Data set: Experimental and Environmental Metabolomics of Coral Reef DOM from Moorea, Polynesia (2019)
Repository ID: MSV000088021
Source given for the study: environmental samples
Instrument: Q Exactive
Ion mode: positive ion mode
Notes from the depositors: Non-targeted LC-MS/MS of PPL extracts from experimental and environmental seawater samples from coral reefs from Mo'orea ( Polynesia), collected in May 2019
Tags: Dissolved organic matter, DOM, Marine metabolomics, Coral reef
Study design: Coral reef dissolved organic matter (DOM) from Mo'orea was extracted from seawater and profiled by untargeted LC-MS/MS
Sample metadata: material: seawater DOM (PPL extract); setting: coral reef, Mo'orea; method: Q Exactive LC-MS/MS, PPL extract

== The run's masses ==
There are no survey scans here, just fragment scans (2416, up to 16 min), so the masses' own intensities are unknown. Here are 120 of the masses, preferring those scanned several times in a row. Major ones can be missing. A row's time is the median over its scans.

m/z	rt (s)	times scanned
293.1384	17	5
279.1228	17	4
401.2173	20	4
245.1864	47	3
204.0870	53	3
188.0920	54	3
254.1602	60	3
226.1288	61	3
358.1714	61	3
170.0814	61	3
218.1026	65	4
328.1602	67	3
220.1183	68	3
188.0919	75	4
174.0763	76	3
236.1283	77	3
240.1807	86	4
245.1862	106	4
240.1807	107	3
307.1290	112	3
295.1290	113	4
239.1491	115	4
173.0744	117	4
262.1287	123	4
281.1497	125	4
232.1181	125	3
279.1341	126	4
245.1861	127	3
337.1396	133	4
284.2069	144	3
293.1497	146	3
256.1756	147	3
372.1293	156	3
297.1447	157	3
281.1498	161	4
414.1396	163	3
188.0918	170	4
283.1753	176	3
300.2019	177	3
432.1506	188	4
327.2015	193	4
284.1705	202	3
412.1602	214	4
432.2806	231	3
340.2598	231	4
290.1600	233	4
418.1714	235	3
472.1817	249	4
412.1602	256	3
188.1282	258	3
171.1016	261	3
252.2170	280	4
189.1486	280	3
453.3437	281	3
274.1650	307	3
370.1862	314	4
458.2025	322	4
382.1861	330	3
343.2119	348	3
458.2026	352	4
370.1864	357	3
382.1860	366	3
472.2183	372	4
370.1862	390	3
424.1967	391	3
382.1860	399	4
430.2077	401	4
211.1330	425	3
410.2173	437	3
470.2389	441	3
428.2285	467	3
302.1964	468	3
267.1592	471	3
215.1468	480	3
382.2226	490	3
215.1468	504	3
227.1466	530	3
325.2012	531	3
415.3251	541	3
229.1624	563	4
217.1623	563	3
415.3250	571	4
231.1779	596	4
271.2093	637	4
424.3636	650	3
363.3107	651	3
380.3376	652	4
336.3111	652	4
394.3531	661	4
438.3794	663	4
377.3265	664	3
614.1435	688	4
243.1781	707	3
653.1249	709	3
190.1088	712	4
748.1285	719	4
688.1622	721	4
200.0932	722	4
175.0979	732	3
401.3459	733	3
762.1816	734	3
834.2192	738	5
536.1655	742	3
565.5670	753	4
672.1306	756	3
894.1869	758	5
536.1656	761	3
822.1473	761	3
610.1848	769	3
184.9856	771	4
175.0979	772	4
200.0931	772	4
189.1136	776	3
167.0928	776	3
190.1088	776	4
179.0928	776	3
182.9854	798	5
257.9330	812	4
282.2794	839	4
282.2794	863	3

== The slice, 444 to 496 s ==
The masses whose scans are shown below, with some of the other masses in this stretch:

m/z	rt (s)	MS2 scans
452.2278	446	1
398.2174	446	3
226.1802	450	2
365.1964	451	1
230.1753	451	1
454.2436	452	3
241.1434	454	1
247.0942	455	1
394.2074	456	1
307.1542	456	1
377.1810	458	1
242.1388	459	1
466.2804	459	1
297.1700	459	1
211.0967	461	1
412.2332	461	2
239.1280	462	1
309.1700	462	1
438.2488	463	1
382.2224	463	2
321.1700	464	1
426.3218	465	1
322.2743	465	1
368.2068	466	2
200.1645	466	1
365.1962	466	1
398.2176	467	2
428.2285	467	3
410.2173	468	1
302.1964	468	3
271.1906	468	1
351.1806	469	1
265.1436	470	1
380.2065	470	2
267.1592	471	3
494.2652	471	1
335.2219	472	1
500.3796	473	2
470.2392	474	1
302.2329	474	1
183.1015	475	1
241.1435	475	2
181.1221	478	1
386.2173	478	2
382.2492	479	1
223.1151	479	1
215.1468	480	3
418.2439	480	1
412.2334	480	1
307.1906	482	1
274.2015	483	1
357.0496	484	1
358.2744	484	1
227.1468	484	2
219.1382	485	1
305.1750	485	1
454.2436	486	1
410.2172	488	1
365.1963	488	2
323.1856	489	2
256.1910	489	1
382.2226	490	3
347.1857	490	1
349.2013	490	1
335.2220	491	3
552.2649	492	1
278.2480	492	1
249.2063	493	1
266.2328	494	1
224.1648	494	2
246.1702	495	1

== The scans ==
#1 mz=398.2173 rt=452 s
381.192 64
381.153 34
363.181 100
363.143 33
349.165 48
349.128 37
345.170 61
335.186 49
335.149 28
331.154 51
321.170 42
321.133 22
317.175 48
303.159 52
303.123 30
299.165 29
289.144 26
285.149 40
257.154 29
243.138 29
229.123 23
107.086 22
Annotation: Ion C20H32NO7+, likely [M+NH4]+ of C20H28O7; structure open. (p = 0.99).
Fragment ions:
- 381.192 C20H29O7+ loss of NH3
- 363.181 C20H27O6+ loss of H2O + NH3
- 349.165 C19H25O6+
- 345.170 C20H25O5+ loss of 2 H2O + NH3
- 335.186 C19H27O5+ loss of CH5NO2
- 335.149 C18H23O6+
- 331.154 C19H23O5+
- 321.170 C18H25O5+ loss of C2H7NO2
- 321.133 C17H21O6+
- 317.175 C19H25O4+
- 303.159 C18H23O4+
- 303.123 C17H19O5+
- 299.165 C19H23O3+
- 289.144 C17H21O4+
- 285.149 C18H21O3+
- 257.154 C17H21O2+
- 107.086 C8H11+

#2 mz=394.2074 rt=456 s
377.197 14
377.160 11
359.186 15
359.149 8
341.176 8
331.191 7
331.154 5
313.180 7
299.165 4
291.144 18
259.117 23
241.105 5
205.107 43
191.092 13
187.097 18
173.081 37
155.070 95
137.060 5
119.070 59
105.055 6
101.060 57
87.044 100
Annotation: Ion C17H32NO9+, likely [M+NH4]+ of C17H28O9; structure open. (p = 1.00). Class: Carboxylic acids and derivatives.
Fragment ions:
- 291.144 C13H23O7+
- 259.117 C12H19O6+
- 205.107 C9H17O5+
- 191.092 C8H15O5+
- 187.097 C9H15O4+
- 173.081 C8H13O4+
- 155.070 C8H11O3+
- 137.060 C8H9O2+
- 119.070 C5H11O3+
- 105.055 C4H9O3+
- 101.060 C5H9O2+
- 87.044 C4H7O2+

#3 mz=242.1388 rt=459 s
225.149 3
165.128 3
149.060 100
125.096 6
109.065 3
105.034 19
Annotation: Composition C12H20NO4+; not identified further. (p = 1.00). Class: Benzene and substituted derivatives.
Fragment ions:
- 149.060 C9H9O2+
- 125.096 C8H13O+
- 105.034 C7H5O+

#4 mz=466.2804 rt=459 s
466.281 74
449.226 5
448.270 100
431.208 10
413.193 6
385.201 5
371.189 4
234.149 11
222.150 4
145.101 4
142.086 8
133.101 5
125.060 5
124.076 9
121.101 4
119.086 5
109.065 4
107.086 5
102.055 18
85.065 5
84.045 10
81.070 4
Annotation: Composition C25H40NO7+; not identified further. (p = 1.00).
Fragment ions:
- 466.281 precursor
- 448.270 C25H38NO6+ loss of H2O
- 385.201 C23H29O5+
- 234.149 C14H20NO2+
- 222.150 C13H20NO2+
- 145.101 C11H13+
- 142.086 C7H12NO2+
- 133.101 C10H13+
- 125.060 C7H9O2+
- 124.076 C7H10NO+
- 121.101 C9H13+
- 119.086 C9H11+
- 109.065 C7H9O+
- 107.086 C8H11+
- 102.055 C4H8NO2+
- 85.065 C5H9O+
- 84.045 C4H6NO+
- 81.070 C6H9+

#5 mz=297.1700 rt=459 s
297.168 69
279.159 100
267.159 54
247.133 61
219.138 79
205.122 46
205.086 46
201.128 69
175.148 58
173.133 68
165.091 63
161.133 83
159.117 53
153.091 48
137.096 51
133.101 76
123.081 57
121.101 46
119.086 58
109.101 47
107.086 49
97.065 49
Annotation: Composition C16H25O5+; not identified further. (p = 1.00).
Fragment ions:
- 297.168 precursor
- 279.159 C16H23O4+ loss of H2O
- 267.159 C15H23O4+ loss of CH2O
- 247.133 C15H19O3+
- 219.138 C14H19O2+ loss of C2H6O3
- 205.122 C13H17O2+ loss of C3H8O3
- 201.128 C14H17O+
- 175.148 C13H19+
- 173.133 C13H17+
- 165.091 C10H13O2+
- 161.133 C12H17+
- 159.117 C12H15+
- 153.091 C9H13O2+
- 137.096 C9H13O+
- 133.101 C10H13+
- 123.081 C8H11O+
- 121.101 C9H13+
- 119.086 C9H11+
- 109.101 C8H13+
- 107.086 C8H11+
- 97.065 C6H9O+

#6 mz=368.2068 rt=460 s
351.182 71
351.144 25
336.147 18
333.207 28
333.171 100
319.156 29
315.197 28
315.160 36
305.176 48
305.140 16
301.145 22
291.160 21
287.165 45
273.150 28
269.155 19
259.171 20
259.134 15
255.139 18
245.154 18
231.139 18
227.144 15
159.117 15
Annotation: Ion C19H30NO6+, likely [M+NH4]+ of C19H26O6; structure open. (p = 0.97).
Fragment ions:
- 351.182 C19H27O6+ loss of NH3
- 333.171 C19H25O5+ loss of H2O + NH3
- 319.156 C18H23O5+
- 315.160 C19H23O4+ loss of 2 H2O + NH3
- 305.176 C18H25O4+ loss of CH5NO2
- 305.140 C17H21O5+
- 301.145 C18H21O4+
- 291.160 C17H23O4+ loss of C2H7NO2
- 287.165 C18H23O3+
- 273.150 C17H21O3+
- 269.155 C18H21O2+
- 259.171 C17H23O2+
- 259.134 C16H19O3+
- 255.139 C17H19O2+
- 245.154 C16H21O2+
- 231.139 C15H19O2+
- 227.144 C16H19O+
- 159.117 C12H15+

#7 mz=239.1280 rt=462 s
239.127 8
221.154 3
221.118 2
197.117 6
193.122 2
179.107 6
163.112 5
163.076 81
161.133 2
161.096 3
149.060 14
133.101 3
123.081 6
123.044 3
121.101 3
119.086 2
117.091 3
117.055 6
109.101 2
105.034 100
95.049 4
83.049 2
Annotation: Ion C13H19O4+, likely [M+H]+ of C13H18O4; structure open. (p = 0.99). Class: Benzene and substituted derivatives.
Fragment ions:
- 239.127 precursor
- 197.117 C11H17O3+ loss of C2H2O
- 179.107 C11H15O2+ loss of C2H4O2
- 163.112 C11H15O+ loss of C2H4O3
- 163.076 C10H11O2+ loss of C3H8O2
- 149.060 C9H9O2+ loss of C4H10O2
- 123.081 C8H11O+
- 117.055 C5H9O3+
- 105.034 C7H5O+
- 95.049 C6H7O+

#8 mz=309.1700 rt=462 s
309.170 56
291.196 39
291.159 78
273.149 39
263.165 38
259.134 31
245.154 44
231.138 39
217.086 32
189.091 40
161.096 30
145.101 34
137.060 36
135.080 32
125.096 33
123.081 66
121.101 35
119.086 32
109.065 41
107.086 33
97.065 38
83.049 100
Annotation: Composition C17H25O5+; not identified further. (p = 0.99).
Fragment ions:
- 309.170 precursor
- 291.159 C17H23O4+ loss of H2O
- 273.149 C17H21O3+ loss of 2 H2O
- 263.165 C16H23O3+ loss of CH2O2
- 259.134 C16H19O3+
- 245.154 C16H21O2+ loss of CH2O2 + H2O
- 231.138 C15H19O2+ loss of C2H6O3
- 189.091 C12H13O2+
- 161.096 C11H13O+
- 145.101 C11H13+
- 137.060 C8H9O2+
- 135.080 C9H11O+
- 125.096 C8H13O+
- 123.081 C8H11O+
- 121.101 C9H13+
- 119.086 C9H11+
- 109.065 C7H9O+
- 107.086 C8H11+
- 97.065 C6H9O+
- 83.049 C5H7O+

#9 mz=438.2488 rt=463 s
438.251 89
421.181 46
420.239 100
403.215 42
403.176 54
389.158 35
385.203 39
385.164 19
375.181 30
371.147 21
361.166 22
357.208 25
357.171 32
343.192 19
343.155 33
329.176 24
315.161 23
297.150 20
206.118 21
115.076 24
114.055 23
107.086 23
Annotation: Composition C23H36NO7+; not identified further. (p = 0.96).
Fragment ions:
- 438.251 precursor
- 420.239 C23H34NO6+ loss of H2O
- 375.181 C21H27O6+
- 361.166 C20H25O6+
- 357.171 C21H25O5+
- 343.192 C21H27O4+
- 343.155 C20H23O5+
- 329.176 C20H25O4+
- 206.118 C12H16NO2+
- 115.076 C6H11O2+
- 107.086 C8H11+

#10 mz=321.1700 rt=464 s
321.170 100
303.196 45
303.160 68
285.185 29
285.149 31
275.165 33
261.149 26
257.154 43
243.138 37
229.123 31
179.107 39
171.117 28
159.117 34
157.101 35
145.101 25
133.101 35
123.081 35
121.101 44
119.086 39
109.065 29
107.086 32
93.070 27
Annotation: Composition C18H25O5+; not identified further. (p = 1.00).
Fragment ions:
- 321.170 precursor
- 303.160 C18H23O4+ loss of H2O
- 285.149 C18H21O3+ loss of 2 H2O
- 275.165 C17H23O3+ loss of CH2O2
- 261.149 C16H21O3+ loss of C2H4O2
- 257.154 C17H21O2+ loss of CH2O2 + H2O
- 243.138 C16H19O2+ loss of C2H6O3
- 229.123 C15H17O2+ loss of C3H8O3
- 179.107 C11H15O2+
- 171.117 C13H15+
- 159.117 C12H15+
- 157.101 C12H13+
- 145.101 C11H13+
- 133.101 C10H13+
- 123.081 C8H11O+
- 121.101 C9H13+
- 119.086 C9H11+
- 109.065 C7H9O+
- 107.086 C8H11+
- 93.070 C7H9+

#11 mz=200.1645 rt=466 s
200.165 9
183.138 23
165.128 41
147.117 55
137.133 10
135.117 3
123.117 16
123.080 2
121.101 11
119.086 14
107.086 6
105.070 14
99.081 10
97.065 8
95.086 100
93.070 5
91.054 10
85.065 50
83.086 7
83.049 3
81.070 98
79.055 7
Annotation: Composition C11H22NO2+; not identified further. (p = 0.96).
Fragment ions:
- 200.165 precursor
- 183.138 C11H19O2+ loss of NH3
- 165.128 C11H17O+ loss of H2O + NH3
- 147.117 C11H15+ loss of 2 H2O + NH3
- 137.133 C10H17+ loss of CH5NO2
- 123.117 C9H15+ loss of C2H7NO2
- 121.101 C9H13+
- 119.086 C9H11+
- 107.086 C8H11+
- 105.070 C8H9+
- 99.081 C6H11O+
- 97.065 C6H9O+
- 95.086 C7H11+
- 93.070 C7H9+
- 91.054 C7H7+
- 85.065 C5H9O+
- 83.086 C6H11+
- 81.070 C6H9+
- 79.055 C6H7+

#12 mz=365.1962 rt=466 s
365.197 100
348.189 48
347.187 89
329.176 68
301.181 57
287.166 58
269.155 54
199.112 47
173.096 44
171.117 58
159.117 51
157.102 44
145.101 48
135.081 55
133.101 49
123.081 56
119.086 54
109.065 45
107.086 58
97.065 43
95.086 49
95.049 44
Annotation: Composition C20H29O6+; not identified further. (p = 1.00).
Fragment ions:
- 365.197 precursor
- 347.187 C20H27O5+ loss of H2O
- 329.176 C20H25O4+ loss of 2 H2O
- 301.181 C19H25O3+ loss of CH2O2 + H2O
- 287.166 C18H23O3+ loss of C2H6O3
- 269.155 C18H21O2+
- 199.112 C14H15O+
- 173.096 C12H13O+
- 171.117 C13H15+
- 159.117 C12H15+
- 157.102 C12H13+
- 145.101 C11H13+
- 135.081 C9H11O+
- 133.101 C10H13+
- 123.081 C8H11O+
- 119.086 C9H11+
- 109.065 C7H9O+
- 107.086 C8H11+
- 97.065 C6H9O+
- 95.086 C7H11+
- 95.049 C6H7O+

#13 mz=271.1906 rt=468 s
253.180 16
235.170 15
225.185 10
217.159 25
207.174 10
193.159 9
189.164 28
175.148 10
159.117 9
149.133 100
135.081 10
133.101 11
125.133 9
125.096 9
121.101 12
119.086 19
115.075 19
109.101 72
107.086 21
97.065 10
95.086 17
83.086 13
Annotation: Ion C15H27O4+, likely [M+H]+ of C15H26O4; structure open. (p = 0.92).
Fragment ions:
- 253.180 C15H25O3+ loss of H2O
- 235.170 C15H23O2+ loss of 2 H2O
- 225.185 C14H25O2+ loss of CH2O2
- 217.159 C15H21O+ loss of 3 H2O
- 207.174 C14H23O+ loss of CH2O2 + H2O
- 193.159 C13H21O+ loss of C2H6O3
- 189.164 C14H21+
- 175.148 C13H19+
- 159.117 C12H15+
- 149.133 C11H17+
- 135.081 C9H11O+
- 133.101 C10H13+
- 125.133 C9H17+
- 125.096 C8H13O+
- 121.101 C9H13+
- 119.086 C9H11+
- 115.075 C6H11O2+
- 109.101 C8H13+
- 107.086 C8H11+
- 97.065 C6H9O+
- 95.086 C7H11+
- 83.086 C6H11+

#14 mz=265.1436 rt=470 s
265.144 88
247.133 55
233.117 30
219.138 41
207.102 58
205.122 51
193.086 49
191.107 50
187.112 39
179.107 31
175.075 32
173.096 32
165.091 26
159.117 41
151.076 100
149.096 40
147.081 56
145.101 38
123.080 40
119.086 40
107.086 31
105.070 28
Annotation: Composition C15H21O4+; not identified further. (p = 1.00).
Fragment ions:
- 265.144 precursor
- 247.133 C15H19O3+ loss of H2O
- 233.117 C14H17O3+ loss of CH4O
- 219.138 C14H19O2+ loss of CH2O2
- 207.102 C12H15O3+ loss of C3H6O
- 205.122 C13H17O2+ loss of C2H4O2
- 193.086 C11H13O3+ loss of C4H8O
- 191.107 C12H15O2+ loss of C3H6O2
- 187.112 C13H15O+ loss of C2H6O3
- 179.107 C11H15O2+ loss of C4H6O2
- 175.075 C11H11O2+ loss of C4H10O2
- 173.096 C12H13O+ loss of C3H8O3
- 165.091 C10H13O2+
- 159.117 C12H15+
- 151.076 C9H11O2+
- 149.096 C10H13O+
- 147.081 C10H11O+
- 145.101 C11H13+
- 123.080 C8H11O+
- 119.086 C9H11+
- 107.086 C8H11+
- 105.070 C8H9+

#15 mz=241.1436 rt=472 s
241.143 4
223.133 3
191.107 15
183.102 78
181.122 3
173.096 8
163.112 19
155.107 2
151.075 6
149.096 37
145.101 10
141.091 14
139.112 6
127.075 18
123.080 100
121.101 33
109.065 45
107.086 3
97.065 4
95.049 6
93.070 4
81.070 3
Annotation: Composition C13H21O4+; not identified further. (p = 1.00).
Fragment ions:
- 241.143 precursor
- 191.107 C12H15O2+
- 183.102 C10H15O3+ loss of C3H6O
- 173.096 C12H13O+
- 163.112 C11H15O+ loss of C2H6O3
- 151.075 C9H11O2+ loss of C4H10O2
- 149.096 C10H13O+ loss of C3H8O3
- 145.101 C11H13+
- 141.091 C8H13O2+
- 139.112 C9H15O+
- 127.075 C7H11O2+
- 123.080 C8H11O+
- 121.101 C9H13+
- 109.065 C7H9O+
- 95.049 C6H7O+
- 93.070 C7H9+

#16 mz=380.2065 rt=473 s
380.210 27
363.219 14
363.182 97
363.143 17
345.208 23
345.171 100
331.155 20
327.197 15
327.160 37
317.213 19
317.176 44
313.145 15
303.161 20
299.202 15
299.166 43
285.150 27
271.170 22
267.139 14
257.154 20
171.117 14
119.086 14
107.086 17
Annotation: Ion C20H30NO6+, likely [M+NH4]+ of C20H26O6; structure open. (p = 0.97).
Fragment ions:
- 380.210 precursor
- 363.182 C20H27O6+ loss of NH3
- 345.171 C20H25O5+ loss of H2O + NH3
- 331.155 C19H23O5+
- 327.160 C20H23O4+ loss of 2 H2O + NH3
- 317.176 C19H25O4+ loss of CH5NO2
- 313.145 C19H21O4+
- 303.161 C18H23O4+ loss of C2H7NO2
- 299.166 C19H23O3+
- 285.150 C18H21O3+
- 271.170 C18H23O2+
- 267.139 C18H19O2+
- 257.154 C17H21O2+
- 171.117 C13H15+
- 119.086 C9H11+
- 107.086 C8H11+

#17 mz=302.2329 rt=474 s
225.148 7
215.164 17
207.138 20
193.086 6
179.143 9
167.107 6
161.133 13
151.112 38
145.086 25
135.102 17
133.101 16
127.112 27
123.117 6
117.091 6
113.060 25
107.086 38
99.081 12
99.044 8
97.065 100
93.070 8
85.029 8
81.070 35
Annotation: Composition C16H32NO4+; not identified further. (p = 0.95).
Fragment ions:
- 225.148 C13H21O3+
- 215.164 C12H23O3+ loss of C4H9NO
- 207.138 C13H19O2+
- 161.133 C12H17+
- 151.112 C10H15O+
- 145.086 C7H13O3+
- 135.102 C6H15O3+
- 133.101 C10H13+
- 127.112 C8H15O+
- 123.117 C9H15+
- 117.091 C6H13O2+
- 113.060 C6H9O2+
- 107.086 C8H11+
- 99.081 C6H11O+
- 99.044 C5H7O2+
- 97.065 C6H9O+
- 93.070 C7H9+
- 85.029 C4H5O2+
- 81.070 C6H9+

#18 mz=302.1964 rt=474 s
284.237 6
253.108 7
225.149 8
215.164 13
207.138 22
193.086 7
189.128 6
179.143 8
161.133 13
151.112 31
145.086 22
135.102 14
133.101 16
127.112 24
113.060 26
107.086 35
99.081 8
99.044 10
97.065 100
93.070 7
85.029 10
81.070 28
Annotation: Composition C15H28NO5+; not identified further. (p = 1.00).
Fragment ions:
- 225.149 C13H21O3+ loss of C2H7NO2
- 215.164 C12H23O3+ loss of C3H5NO2
- 207.138 C13H19O2+
- 189.128 C13H17O+
- 179.143 C12H19O+
- 161.133 C12H17+
- 151.112 C10H15O+
- 145.086 C7H13O3+
- 135.102 C6H15O3+
- 133.101 C10H13+
- 127.112 C8H15O+
- 113.060 C6H9O2+
- 107.086 C8H11+
- 99.081 C6H11O+
- 99.044 C5H7O2+
- 97.065 C6H9O+
- 93.070 C7H9+
- 85.029 C4H5O2+
- 81.070 C6H9+

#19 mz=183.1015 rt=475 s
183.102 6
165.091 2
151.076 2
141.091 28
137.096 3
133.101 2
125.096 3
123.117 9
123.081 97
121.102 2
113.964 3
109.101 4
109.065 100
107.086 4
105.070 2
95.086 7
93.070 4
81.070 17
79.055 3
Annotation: Composition C10H15O3+; not identified further. (p = 0.99).
Fragment ions:
- 183.102 precursor
- 141.091 C8H13O2+ loss of C2H2O
- 123.081 C8H11O+ loss of C2H4O2
- 109.101 C8H13+ loss of C2H2O3
- 109.065 C7H9O+ loss of C3H6O2
- 107.086 C8H11+ loss of C2H4O3
- 95.086 C7H11+ loss of C3H4O3
- 93.070 C7H9+ loss of C3H6O3
- 81.070 C6H9+

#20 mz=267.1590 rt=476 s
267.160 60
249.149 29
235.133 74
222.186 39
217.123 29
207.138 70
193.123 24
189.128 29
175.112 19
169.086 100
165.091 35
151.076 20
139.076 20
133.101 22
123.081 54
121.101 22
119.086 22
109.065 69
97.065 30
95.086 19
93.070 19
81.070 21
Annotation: Composition C15H23O4+; not identified further. (p = 1.00).
Fragment ions:
- 267.160 precursor
- 249.149 C15H21O3+ loss of H2O
- 235.133 C14H19O3+ loss of CH4O
- 217.123 C14H17O2+
- 207.138 C13H19O2+ loss of C2H4O2
- 193.123 C12H17O2+ loss of C3H6O2
- 189.128 C13H17O+ loss of C2H6O3
- 175.112 C12H15O+ loss of C3H8O3
- 169.086 C9H13O3+ loss of C6H10O
- 165.091 C10H13O2+
- 151.076 C9H11O2+
- 139.076 C8H11O2+
- 133.101 C10H13+
- 123.081 C8H11O+
- 121.101 C9H13+
- 119.086 C9H11+
- 109.065 C7H9O+
- 97.065 C6H9O+
- 95.086 C7H11+
- 93.070 C7H9+
- 81.070 C6H9+

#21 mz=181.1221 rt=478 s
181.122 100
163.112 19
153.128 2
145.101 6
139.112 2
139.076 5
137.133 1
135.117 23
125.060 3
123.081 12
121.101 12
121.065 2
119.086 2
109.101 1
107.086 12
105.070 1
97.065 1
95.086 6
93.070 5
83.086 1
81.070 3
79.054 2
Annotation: [M+H]+ of Dihydroactinidiolide (C11H16O2); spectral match. CC1(C)CCCC2(C)OC(=O)C=C12. Class: Organoheterocyclic compounds / Benzofurans.
Fragment ions:
- 181.122 precursor
- 163.112 C11H15O+ loss of H2O
- 153.128 C10H17O+ loss of CO
- 145.101 C11H13+ loss of 2 H2O
- 139.076 C8H11O2+ loss of C3H6
- 137.133 C10H17+ loss of CO2
- 135.117 C10H15+ loss of CH2O2
- 125.060 C7H9O2+ loss of C4H8
- 123.081 C8H11O+ loss of C3H6O
- 121.101 C9H13+ loss of C2H4O2
- 121.065 C8H9O+ loss of C3H8O
- 119.086 C9H11+ loss of C2H6O2
- 109.101 C8H13+ loss of C3H4O2
- 107.086 C8H11+ loss of C3H6O2
- 105.070 C8H9+ loss of C3H8O2
- 97.065 C6H9O+ loss of C5H8O
- 95.086 C7H11+ loss of C4H6O2
- 93.070 C7H9+ loss of C4H8O2
- 83.086 C6H11+ loss of C5H6O2
- 81.070 C6H9+
- 79.054 C6H7+

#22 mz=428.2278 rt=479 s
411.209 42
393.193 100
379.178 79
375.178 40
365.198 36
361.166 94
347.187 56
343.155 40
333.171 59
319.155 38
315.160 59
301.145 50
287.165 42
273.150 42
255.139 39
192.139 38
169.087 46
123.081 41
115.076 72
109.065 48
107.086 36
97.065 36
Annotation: Composition C21H34NO8+; not identified further. (p = 0.99).
Fragment ions:
- 393.193 C21H29O7+ loss of H2O + NH3
- 361.166 C20H25O6+
- 347.187 C20H27O5+
- 343.155 C20H23O5+
- 333.171 C19H25O5+
- 319.155 C18H23O5+
- 315.160 C19H23O4+
- 301.145 C18H21O4+
- 287.165 C18H23O3+
- 192.139 C12H18NO+
- 169.087 C9H13O3+
- 123.081 C8H11O+
- 115.076 C6H11O2+
- 109.065 C7H9O+
- 107.086 C8H11+
- 97.065 C6H9O+

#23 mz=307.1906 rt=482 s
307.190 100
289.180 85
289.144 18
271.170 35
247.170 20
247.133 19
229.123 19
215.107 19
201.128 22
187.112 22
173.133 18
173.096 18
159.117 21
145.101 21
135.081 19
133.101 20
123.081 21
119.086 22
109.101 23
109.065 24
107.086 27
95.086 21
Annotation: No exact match. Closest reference: parthenolide, C=C1C(=O)OC2C1CCC(C)=CCCC1(C)OC21 ([M+H]+ 249.1485), shifted by +58.0419 (+C3H6O). That gives C18H26O4 ([M+H]+). Treat the relationship as a lead only.
Fragment ions:
- 307.190 precursor
- 289.180 C18H25O3+ loss of H2O
- 271.170 C18H23O2+ loss of 2 H2O
- 247.170 C16H23O2+ loss of C2H4O2
- 247.133 C15H19O3+ loss of C3H8O
- 229.123 C15H17O2+
- 201.128 C14H17O+
- 187.112 C13H15O+
- 173.096 C12H13O+
- 159.117 C12H15+
- 145.101 C11H13+
- 133.101 C10H13+
- 123.081 C8H11O+
- 119.086 C9H11+
- 109.101 C8H13+
- 109.065 C7H9O+
- 107.086 C8H11+
- 95.086 C7H11+

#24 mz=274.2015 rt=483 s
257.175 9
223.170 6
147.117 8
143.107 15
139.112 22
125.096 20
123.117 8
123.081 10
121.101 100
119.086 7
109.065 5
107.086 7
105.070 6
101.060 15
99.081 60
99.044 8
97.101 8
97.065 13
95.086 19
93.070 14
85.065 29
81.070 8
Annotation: Composition C14H28NO4+; not identified further. (p = 0.99).
Fragment ions:
- 257.175 C14H25O4+ loss of NH3
- 147.117 C11H15+
- 143.107 C8H15O2+
- 139.112 C9H15O+
- 125.096 C8H13O+
- 123.117 C9H15+
- 123.081 C8H11O+
- 121.101 C9H13+
- 119.086 C9H11+
- 109.065 C7H9O+
- 107.086 C8H11+
- 105.070 C8H9+
- 101.060 C5H9O2+
- 99.081 C6H11O+
- 99.044 C5H7O2+
- 97.101 C7H13+
- 97.065 C6H9O+
- 95.086 C7H11+
- 93.070 C7H9+
- 85.065 C5H9O+
- 81.070 C6H9+

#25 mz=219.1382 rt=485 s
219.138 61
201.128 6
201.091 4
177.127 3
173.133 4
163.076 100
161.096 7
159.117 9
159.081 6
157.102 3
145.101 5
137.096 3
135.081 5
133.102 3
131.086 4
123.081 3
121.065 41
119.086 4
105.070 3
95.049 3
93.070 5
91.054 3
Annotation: Composition C14H19O2+; not identified further. (p = 1.00).
Fragment ions:
- 219.138 precursor
- 201.128 C14H17O+ loss of H2O
- 173.133 C13H17+ loss of CH2O2
- 163.076 C10H11O2+ loss of C4H8
- 161.096 C11H13O+ loss of C3H6O
- 159.117 C12H15+ loss of C2H4O2
- 159.081 C11H11O+ loss of C3H8O
- 145.101 C11H13+ loss of C3H6O2
- 135.081 C9H11O+ loss of C5H8O
- 131.086 C10H11+ loss of C4H8O2
- 121.065 C8H9O+ loss of C6H10O
- 119.086 C9H11+
- 93.070 C7H9+

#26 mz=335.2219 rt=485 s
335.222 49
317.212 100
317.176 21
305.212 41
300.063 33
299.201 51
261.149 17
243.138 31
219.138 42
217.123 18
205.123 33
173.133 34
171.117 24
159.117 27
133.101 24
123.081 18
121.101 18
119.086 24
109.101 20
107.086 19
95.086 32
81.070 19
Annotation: Composition C20H31O4+; not identified further. (p = 1.00).
Fragment ions:
- 335.222 precursor
- 317.212 C20H29O3+ loss of H2O
- 305.212 C19H29O3+ loss of CH2O
- 299.201 C20H27O2+ loss of 2 H2O
- 261.149 C16H21O3+ loss of C4H10O
- 219.138 C14H19O2+
- 217.123 C14H17O2+
- 205.123 C13H17O2+
- 173.133 C13H17+
- 171.117 C13H15+
- 159.117 C12H15+
- 133.101 C10H13+
- 123.081 C8H11O+
- 121.101 C9H13+
- 119.086 C9H11+
- 109.101 C8H13+
- 107.086 C8H11+
- 95.086 C7H11+
- 81.070 C6H9+

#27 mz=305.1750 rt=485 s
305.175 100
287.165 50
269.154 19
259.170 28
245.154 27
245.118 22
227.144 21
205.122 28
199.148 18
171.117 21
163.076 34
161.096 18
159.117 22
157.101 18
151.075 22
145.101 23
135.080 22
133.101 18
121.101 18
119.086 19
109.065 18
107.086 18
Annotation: Composition C18H25O4+; not identified further. (p = 1.00).
Fragment ions:
- 305.175 precursor
- 287.165 C18H23O3+ loss of H2O
- 269.154 C18H21O2+ loss of 2 H2O
- 259.170 C17H23O2+ loss of CH2O2
- 245.154 C16H21O2+ loss of C2H4O2
- 245.118 C15H17O3+ loss of C3H8O
- 227.144 C16H19O+ loss of C2H6O3
- 205.122 C13H17O2+
- 199.148 C15H19+
- 171.117 C13H15+
- 163.076 C10H11O2+
- 161.096 C11H13O+
- 159.117 C12H15+
- 157.101 C12H13+
- 151.075 C9H11O2+
- 145.101 C11H13+
- 135.080 C9H11O+
- 133.101 C10H13+
- 121.101 C9H13+
- 119.086 C9H11+
- 109.065 C7H9O+
- 107.086 C8H11+

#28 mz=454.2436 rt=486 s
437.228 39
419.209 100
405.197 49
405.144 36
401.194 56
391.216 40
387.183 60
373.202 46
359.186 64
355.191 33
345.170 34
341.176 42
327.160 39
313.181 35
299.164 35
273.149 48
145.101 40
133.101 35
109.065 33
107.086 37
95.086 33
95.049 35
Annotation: Ion C23H36NO8+, likely [M+NH4]+ of C23H32O8; structure open. (p = 0.94).
Fragment ions:
- 419.209 C23H31O7+ loss of H2O + NH3
- 373.202 C22H29O5+
- 359.186 C21H27O5+
- 355.191 C22H27O4+
- 345.170 C20H25O5+
- 341.176 C21H25O4+
- 327.160 C20H23O4+
- 313.181 C20H25O3+
- 273.149 C17H21O3+
- 145.101 C11H13+
- 133.101 C10H13+
- 109.065 C7H9O+
- 107.086 C8H11+
- 95.086 C7H11+
- 95.049 C6H7O+

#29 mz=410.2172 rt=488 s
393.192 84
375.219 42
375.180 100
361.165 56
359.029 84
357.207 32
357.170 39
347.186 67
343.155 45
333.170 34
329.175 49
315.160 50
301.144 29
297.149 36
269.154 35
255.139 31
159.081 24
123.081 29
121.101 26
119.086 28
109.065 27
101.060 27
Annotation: Ion C21H32NO7+, likely [M+NH4]+ of C21H28O7; structure open. (p = 0.97).
Fragment ions:
- 393.192 C21H29O7+ loss of NH3
- 375.180 C21H27O6+ loss of H2O + NH3
- 361.165 C20H25O6+
- 357.170 C21H25O5+ loss of 2 H2O + NH3
- 347.186 C20H27O5+ loss of CH5NO2
- 343.155 C20H23O5+
- 333.170 C19H25O5+ loss of C2H7NO2
- 329.175 C20H25O4+
- 315.160 C19H23O4+
- 301.144 C18H21O4+
- 297.149 C19H21O3+
- 269.154 C18H21O2+
- 159.081 C11H11O+
- 123.081 C8H11O+
- 121.101 C9H13+
- 119.086 C9H11+
- 109.065 C7H9O+
- 101.060 C5H9O2+

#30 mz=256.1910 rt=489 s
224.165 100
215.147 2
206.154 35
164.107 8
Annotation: Ion C14H26NO3+, likely [M+H]+ of C14H25NO3; structure open. (p = 0.96).
Fragment ions:
- 224.165 C13H22NO2+ loss of CH4O
- 206.154 C13H20NO+

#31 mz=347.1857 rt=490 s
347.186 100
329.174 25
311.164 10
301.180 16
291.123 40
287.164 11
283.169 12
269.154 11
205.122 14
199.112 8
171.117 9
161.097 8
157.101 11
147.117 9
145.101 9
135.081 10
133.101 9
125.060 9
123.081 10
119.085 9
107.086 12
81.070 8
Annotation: Composition C20H27O5+; not identified further. (p = 1.00).
Fragment ions:
- 347.186 precursor
- 329.174 C20H25O4+ loss of H2O
- 311.164 C20H23O3+ loss of 2 H2O
- 301.180 C19H25O3+ loss of CH2O2
- 291.123 C16H19O5+ loss of C4H8
- 287.164 C18H23O3+ loss of C2H4O2
- 283.169 C19H23O2+ loss of CH2O2 + H2O
- 269.154 C18H21O2+ loss of C2H6O3
- 205.122 C13H17O2+
- 199.112 C14H15O+
- 171.117 C13H15+
- 161.097 C11H13O+
- 157.101 C12H13+
- 147.117 C11H15+
- 145.101 C11H13+
- 135.081 C9H11O+
- 133.101 C10H13+
- 125.060 C7H9O2+
- 123.081 C8H11O+
- 119.085 C9H11+
- 107.086 C8H11+
- 81.070 C6H9+

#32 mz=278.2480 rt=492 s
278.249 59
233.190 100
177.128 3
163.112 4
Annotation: Composition C18H32NO+; not identified further. (p = 1.00). Class: Benzene and substituted derivatives.
Fragment ions:
- 278.249 precursor
- 233.190 C16H25O+ loss of C2H7N
- 163.112 C11H15O+

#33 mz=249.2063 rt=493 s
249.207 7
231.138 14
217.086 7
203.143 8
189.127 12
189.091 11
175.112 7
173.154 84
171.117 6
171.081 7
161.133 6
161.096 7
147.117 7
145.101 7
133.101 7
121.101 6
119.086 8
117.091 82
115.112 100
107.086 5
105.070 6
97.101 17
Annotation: Ion C13H29O4+, likely [M+H]+ of C13H28O4; structure open. (p = 0.99). Class: Organooxygen compounds.
Fragment ions:
- 249.207 precursor
- 173.154 C10H21O2+ loss of C3H8O2
- 161.133 C12H17+
- 147.117 C11H15+
- 133.101 C10H13+
- 121.101 C9H13+
- 119.086 C9H11+
- 117.091 C6H13O2+
- 115.112 C7H15O+
- 107.086 C8H11+
- 105.070 C8H9+
- 97.101 C7H13+

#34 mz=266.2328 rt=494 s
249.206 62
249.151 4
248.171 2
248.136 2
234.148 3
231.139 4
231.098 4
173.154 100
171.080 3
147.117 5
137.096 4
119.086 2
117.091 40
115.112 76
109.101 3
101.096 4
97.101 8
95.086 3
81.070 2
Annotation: Appears at about the same time as scan 33, and the two masses fit one molecule, C13H28O4, as [M+H]+ there and [M+NH4]+ here. Tentatively Tri(propylene glycol) butyl ether, CCCCOCC(C)OCC(C)OCC(C)O (C13H28O4, [M+NH4]+). (p = 0.70). Class: Organooxygen compounds.
Fragment ions:
- 249.206 C13H29O4+ loss of NH3
- 173.154 C10H21O2+
- 137.096 C9H13O+
- 117.091 C6H13O2+
- 115.112 C7H15O+
- 101.096 C6H13O+
- 97.101 C7H13+
Chance of each structure for C13H28O4 [M+NH4]+:
- 0.70 Tri(propylene glycol) butyl ether, CCCCOCC(C)OCC(C)OCC(C)O
- 0.08 3-[3-(3-butoxypropoxy)propoxy]propan-1-ol, CCCCOCCCOCCCOCCCO
- 0.22 none of these

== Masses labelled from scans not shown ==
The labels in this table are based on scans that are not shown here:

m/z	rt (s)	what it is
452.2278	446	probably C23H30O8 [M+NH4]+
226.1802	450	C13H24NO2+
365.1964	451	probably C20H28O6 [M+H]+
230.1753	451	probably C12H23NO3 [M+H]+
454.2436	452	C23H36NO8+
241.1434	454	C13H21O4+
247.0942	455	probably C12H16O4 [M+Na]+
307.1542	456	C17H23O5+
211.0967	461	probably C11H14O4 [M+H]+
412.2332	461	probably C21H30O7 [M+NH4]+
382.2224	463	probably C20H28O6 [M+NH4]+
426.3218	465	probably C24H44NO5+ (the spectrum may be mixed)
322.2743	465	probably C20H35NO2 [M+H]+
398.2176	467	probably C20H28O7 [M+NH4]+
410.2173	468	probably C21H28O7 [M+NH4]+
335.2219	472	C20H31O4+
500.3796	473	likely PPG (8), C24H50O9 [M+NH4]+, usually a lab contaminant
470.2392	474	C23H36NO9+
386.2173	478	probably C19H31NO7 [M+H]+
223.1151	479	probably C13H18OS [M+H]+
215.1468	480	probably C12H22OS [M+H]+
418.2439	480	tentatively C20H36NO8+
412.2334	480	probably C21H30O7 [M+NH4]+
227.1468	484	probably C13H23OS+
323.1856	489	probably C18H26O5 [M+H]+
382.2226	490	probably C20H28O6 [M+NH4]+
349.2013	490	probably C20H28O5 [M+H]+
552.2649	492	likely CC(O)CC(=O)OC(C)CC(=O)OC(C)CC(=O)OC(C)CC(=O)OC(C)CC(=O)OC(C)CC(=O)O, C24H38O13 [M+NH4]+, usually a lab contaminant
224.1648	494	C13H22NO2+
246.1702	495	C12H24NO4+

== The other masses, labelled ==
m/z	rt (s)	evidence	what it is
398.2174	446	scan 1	probably C20H28O7 [M+NH4]+
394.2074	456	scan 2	probably C17H28O9 [M+NH4]+
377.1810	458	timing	probably [M+H]+ of the molecule that gives 394.2074 (C17H28O9)
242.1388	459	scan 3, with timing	probably [M+NH4]+ of the molecule that gives 247.0942 (C12H16O4)
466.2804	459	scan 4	C25H40NO7+
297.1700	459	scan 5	C16H25O5+
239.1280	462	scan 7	probably C13H18O4 [M+H]+
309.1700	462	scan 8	C17H25O5+
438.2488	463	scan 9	C23H36NO7+
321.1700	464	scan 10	C18H25O5+
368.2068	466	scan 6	probably C19H26O6 [M+NH4]+
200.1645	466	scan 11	C11H22NO2+
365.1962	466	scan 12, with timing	probably [M+H]+ of the molecule that gives 382.2224 (C20H28O6)
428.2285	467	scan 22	C21H34NO8+
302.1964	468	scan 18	C15H28NO5+
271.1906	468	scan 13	probably C15H26O4 [M+H]+
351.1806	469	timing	probably [M+H]+ of the molecule that gives 368.2068 (C19H26O6)
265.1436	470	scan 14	C15H21O4+
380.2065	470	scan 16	probably C20H26O6 [M+NH4]+
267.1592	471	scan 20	C15H23O4+
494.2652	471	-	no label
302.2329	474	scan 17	C16H32NO4+
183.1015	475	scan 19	C10H15O3+
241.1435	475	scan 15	C13H21O4+
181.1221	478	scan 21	putatively Dihydroactinidiolide, C11H16O2 [M+H]+
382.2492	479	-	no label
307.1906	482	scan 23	probably C18H26O4 [M+H]+
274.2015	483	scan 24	C14H28NO4+
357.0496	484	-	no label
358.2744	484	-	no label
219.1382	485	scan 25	C14H19O2+
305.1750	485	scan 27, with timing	probably [M+H-H2O]+ of the molecule that gives 323.1856 (C18H26O5)
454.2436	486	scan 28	probably C23H32O8 [M+NH4]+
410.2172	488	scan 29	probably C21H28O7 [M+NH4]+
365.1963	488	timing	probably [M+H]+ of the molecule that gives 382.2226 (C20H28O6)
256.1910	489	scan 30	probably C14H25NO3 [M+H]+
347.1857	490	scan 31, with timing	probably [M+H-H2O]+ of the molecule that gives 382.2226 (C20H28O6)
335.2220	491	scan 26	C20H31O4+
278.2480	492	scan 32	C18H32NO+
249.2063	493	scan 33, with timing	probably [M+H]+ of the molecule that gives 266.2328 (tentatively Tri(propylene glycol) butyl ether), usually a lab contaminant
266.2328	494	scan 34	tentatively Tri(propylene glycol) butyl ether, C13H28O4 [M+NH4]+, usually a lab contaminant

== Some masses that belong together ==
- At 455 s, 2 masses probably come from one molecule, C12H16O4: 247.0942 [M+Na]+ and 242.1388 [M+NH4]+.
- At 456 s, 2 masses probably come from one molecule, C17H28O9: 394.2074 [M+NH4]+ and 377.1810 [M+H]+.
- At 463 s, 2 masses probably come from one molecule, C20H28O6: 382.2224 [M+NH4]+ and 365.1962 [M+H]+.
- At 466 s, 2 masses probably come from one molecule, C19H26O6: 368.2068 [M+NH4]+ and 351.1806 [M+H]+.
- At 489 s, 2 masses probably come from one molecule, C18H26O5: 323.1856 [M+H]+ and 305.1750 [M+H-H2O]+.
- At 490 s, 3 masses probably come from one molecule, C20H28O6: 382.2226 [M+NH4]+, 365.1963 [M+H]+ and 347.1857 [M+H-H2O]+.
- At 494 s, 2 masses probably come from one molecule, tentatively Tri(propylene glycol) butyl ether (C13H28O4), usually a lab contaminant: 266.2328 [M+NH4]+ and 249.2063 [M+H]+.